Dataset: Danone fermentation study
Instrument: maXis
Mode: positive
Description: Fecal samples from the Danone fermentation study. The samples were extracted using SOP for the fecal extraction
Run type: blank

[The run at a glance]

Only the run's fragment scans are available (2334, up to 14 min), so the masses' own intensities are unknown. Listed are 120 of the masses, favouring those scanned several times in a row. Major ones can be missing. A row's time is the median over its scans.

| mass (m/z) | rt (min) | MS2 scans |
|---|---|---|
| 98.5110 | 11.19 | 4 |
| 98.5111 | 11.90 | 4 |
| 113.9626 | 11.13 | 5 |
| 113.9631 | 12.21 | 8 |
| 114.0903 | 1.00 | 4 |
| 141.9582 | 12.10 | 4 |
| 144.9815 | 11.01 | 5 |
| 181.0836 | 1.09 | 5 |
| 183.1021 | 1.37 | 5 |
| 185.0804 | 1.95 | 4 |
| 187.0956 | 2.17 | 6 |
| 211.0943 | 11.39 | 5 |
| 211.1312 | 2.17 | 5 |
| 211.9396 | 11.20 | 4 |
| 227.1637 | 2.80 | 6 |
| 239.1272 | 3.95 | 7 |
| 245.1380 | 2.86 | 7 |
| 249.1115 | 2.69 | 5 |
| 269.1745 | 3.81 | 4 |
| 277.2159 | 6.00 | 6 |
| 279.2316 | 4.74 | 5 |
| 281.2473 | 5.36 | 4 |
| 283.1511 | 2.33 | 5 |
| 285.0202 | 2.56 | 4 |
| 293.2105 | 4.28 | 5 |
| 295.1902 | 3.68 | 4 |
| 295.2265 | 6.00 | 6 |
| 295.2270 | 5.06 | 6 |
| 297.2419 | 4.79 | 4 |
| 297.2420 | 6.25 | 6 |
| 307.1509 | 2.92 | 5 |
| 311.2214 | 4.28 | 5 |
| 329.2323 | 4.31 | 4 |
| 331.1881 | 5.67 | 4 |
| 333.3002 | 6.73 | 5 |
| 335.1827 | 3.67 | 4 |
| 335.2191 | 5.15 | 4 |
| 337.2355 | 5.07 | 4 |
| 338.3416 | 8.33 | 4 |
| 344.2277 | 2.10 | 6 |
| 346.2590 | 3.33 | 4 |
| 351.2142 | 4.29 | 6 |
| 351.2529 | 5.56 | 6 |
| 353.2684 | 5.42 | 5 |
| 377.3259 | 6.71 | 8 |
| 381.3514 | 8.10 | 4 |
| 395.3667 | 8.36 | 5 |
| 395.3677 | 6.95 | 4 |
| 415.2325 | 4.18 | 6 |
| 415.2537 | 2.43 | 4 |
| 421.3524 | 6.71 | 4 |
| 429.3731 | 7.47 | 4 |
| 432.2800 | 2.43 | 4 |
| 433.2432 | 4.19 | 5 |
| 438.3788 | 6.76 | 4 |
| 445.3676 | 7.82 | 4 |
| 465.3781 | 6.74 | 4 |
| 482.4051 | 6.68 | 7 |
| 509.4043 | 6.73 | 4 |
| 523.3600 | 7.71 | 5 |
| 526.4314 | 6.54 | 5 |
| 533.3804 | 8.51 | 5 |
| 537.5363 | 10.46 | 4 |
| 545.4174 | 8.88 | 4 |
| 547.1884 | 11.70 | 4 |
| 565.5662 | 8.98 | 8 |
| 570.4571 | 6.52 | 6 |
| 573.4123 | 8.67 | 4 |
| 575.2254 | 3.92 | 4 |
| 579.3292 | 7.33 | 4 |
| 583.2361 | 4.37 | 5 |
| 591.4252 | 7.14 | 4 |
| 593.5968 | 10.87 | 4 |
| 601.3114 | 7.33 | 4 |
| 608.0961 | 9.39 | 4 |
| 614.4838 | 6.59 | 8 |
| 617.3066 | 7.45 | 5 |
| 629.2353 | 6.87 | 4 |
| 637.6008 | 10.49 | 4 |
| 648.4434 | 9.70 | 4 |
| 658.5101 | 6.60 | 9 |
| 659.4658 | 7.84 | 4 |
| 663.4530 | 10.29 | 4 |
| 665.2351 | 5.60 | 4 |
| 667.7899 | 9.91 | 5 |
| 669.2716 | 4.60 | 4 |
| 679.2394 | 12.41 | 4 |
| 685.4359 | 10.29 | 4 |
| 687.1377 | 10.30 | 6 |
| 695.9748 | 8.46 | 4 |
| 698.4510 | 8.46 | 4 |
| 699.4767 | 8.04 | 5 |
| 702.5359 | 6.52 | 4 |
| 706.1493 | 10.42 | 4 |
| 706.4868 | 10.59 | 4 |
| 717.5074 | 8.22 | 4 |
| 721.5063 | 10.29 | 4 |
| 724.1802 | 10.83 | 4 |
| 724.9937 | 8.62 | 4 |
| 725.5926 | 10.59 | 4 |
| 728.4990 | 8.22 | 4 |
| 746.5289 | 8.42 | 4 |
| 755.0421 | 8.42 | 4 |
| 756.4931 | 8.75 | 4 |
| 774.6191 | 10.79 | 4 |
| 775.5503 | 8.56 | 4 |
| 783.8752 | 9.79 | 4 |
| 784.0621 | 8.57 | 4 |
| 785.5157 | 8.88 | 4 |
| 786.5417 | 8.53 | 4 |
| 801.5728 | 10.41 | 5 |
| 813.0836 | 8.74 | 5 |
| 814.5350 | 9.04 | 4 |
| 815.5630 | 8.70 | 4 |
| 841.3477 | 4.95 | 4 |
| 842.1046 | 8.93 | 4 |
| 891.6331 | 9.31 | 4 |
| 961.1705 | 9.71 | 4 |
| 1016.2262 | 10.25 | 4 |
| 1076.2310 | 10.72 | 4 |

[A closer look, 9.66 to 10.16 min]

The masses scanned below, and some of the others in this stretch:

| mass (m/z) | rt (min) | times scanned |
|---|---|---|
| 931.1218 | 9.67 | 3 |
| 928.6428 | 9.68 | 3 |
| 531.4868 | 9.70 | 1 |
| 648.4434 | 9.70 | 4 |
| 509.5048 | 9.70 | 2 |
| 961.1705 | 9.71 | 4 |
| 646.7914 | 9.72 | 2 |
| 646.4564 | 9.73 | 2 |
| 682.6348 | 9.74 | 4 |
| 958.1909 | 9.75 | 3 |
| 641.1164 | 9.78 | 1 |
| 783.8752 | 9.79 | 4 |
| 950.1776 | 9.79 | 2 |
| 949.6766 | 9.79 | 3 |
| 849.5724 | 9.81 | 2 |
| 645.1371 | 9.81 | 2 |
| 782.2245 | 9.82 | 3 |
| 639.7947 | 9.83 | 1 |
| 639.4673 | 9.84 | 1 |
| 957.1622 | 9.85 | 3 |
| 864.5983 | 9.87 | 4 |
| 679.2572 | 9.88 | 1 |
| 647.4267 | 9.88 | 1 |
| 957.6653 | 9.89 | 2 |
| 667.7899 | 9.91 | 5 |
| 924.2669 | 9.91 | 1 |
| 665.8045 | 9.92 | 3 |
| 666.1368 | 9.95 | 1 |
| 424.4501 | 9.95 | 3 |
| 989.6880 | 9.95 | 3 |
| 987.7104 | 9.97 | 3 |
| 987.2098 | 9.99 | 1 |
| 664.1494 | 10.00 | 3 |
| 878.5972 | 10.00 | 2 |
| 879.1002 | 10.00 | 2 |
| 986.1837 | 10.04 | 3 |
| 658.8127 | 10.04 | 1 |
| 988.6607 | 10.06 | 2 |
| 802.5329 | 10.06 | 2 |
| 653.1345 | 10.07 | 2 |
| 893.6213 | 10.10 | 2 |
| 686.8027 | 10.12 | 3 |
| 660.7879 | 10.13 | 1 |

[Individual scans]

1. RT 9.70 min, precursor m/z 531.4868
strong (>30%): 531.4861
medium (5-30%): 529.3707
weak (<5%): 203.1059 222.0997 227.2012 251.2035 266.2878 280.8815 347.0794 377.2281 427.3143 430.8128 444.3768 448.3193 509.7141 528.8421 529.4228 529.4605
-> Composition C32H64N2NaO2+; not identified further. Another ion of the same compound would help confirm this.

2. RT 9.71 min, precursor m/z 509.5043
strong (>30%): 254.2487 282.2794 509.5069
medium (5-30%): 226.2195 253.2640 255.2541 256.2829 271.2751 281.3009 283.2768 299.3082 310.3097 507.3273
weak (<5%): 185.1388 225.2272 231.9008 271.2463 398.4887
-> Formula candidates: C32H65N2O2+ 0.65. The first would be C32H64N2O2 as [M+H]+. If C32H65N2O2+: peaks explained: 310.3097 C20H40NO+, 282.2794 C18H36NO+, 271.2751 C16H35N2O+, 254.2487 C16H32NO+, 253.2640 C16H33N2+.

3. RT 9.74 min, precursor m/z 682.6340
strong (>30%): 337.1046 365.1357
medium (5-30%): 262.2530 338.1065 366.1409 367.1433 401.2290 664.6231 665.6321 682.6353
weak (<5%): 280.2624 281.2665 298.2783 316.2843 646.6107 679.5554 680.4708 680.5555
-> Composition C42H84NO5+; not identified further.

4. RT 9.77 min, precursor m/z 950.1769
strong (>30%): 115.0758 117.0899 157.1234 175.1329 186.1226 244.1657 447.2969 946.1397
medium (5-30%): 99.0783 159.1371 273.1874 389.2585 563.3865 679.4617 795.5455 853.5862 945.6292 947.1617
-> By mass alone: 115.0758 C6H11O2+.

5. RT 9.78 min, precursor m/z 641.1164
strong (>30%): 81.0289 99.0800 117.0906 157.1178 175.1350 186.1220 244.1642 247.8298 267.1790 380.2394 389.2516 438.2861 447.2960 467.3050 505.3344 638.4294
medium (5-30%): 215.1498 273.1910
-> Ion formula probably C30H25O16+. This scan alone may not settle the call. Some main peaks are unassigned, so the spectrum may be mixed.

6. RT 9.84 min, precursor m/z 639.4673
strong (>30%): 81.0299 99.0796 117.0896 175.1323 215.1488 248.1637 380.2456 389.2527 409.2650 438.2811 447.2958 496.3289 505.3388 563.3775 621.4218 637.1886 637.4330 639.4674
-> Unassigned.

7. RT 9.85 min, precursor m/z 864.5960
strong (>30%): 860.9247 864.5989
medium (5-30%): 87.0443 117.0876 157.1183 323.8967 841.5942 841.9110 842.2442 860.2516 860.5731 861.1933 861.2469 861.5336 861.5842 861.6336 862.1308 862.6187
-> By mass alone: 87.0443 C4H7O2+.

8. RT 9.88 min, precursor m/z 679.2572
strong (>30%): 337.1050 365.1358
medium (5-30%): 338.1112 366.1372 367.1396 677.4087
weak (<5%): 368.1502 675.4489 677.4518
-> Formula candidates: C31H44NaO15+ 0.10.

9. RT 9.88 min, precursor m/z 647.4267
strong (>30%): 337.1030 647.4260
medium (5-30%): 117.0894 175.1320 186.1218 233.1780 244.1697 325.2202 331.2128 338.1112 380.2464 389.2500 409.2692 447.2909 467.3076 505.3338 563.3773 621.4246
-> Unassigned.

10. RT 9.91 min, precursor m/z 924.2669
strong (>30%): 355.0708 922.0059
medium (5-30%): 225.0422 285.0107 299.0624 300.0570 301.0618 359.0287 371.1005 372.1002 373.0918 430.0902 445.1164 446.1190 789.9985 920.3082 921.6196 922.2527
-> Reads as siloxane background ion. This scan alone may not settle the call. Estimated probability 0.93.

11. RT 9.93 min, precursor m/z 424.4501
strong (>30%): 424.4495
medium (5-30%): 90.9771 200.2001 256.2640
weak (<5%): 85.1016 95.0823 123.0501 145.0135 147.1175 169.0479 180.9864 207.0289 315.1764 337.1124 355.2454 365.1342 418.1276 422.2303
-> Ion formula probably C28H58NO+. This scan alone may not settle the call.

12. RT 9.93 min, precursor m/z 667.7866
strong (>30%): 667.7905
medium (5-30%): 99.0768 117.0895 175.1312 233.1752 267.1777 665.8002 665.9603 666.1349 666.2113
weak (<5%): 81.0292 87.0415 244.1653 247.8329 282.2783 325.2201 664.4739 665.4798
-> Reads as inorganic or metal-containing ion. This scan alone may not settle the call. Estimated probability 0.73.

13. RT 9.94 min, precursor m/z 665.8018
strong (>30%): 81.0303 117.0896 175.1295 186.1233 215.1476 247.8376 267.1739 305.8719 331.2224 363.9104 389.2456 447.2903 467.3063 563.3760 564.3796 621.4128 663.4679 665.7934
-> Reads as inorganic or metal-containing ion. This scan alone may not settle the call. Estimated probability 0.78.

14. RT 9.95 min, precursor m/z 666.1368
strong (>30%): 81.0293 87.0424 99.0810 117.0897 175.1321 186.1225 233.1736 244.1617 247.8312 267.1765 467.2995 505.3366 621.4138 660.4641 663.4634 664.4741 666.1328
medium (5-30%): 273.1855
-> Reads as inorganic or metal-containing ion. This scan alone may not settle the call. Estimated probability 0.70.

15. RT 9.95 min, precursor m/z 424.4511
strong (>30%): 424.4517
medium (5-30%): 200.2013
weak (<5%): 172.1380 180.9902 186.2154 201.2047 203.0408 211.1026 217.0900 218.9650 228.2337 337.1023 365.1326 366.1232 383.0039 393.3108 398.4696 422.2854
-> Ion formula probably C28H58NO+.

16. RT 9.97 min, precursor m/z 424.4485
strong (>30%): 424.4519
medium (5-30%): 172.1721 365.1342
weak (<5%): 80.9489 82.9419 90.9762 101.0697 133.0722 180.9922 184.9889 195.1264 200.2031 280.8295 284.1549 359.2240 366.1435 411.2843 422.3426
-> Ion formula probably C28H58NO+. This scan alone may not settle the call.

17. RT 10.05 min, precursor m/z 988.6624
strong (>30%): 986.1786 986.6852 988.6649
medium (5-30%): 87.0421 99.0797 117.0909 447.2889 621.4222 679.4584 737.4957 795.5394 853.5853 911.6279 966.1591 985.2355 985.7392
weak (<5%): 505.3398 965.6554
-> By mass alone: 117.0909 C6H13O2+.

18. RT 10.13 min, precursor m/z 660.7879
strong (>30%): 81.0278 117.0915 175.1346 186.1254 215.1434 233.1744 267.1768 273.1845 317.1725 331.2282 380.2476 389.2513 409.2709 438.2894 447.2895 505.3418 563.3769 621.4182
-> By mass alone: 117.0915 C6H13O2+.

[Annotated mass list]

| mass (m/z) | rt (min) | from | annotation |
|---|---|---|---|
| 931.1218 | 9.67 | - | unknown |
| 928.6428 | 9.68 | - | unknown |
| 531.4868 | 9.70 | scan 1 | probably C32H64N2NaO2+ |
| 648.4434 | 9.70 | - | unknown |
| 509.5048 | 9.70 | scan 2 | unknown |
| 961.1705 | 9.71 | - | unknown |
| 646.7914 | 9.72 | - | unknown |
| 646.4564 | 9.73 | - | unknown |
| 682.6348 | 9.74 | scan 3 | probably C42H84NO5+ |
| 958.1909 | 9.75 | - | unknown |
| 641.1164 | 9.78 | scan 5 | tentatively C30H25O16+ (the spectrum may be mixed) |
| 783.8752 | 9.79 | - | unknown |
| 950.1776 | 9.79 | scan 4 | unknown |
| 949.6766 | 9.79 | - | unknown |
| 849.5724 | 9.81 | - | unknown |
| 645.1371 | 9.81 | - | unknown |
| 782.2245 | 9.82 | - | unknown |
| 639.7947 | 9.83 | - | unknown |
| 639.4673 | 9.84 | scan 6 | unknown |
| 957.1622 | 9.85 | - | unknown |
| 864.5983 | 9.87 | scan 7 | unknown |
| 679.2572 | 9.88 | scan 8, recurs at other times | unknown (perhaps background, or a peak's tail) |
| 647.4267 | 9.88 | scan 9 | unknown |
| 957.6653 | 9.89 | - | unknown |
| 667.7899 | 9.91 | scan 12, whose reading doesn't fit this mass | unknown |
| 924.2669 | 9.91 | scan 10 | probably a siloxane background ion |
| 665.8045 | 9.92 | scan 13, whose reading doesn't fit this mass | unknown |
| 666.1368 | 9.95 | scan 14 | probably an inorganic or metal-containing ion |
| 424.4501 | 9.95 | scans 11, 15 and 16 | tentatively C28H58NO+ |
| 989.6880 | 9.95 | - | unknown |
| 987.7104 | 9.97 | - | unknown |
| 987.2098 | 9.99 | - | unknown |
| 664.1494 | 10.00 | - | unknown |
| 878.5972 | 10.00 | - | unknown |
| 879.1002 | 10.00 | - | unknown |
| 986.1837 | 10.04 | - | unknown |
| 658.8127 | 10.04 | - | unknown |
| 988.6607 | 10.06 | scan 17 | unknown |
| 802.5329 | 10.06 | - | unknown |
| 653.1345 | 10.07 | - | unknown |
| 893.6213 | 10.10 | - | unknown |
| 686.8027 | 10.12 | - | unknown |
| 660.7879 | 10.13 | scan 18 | unknown |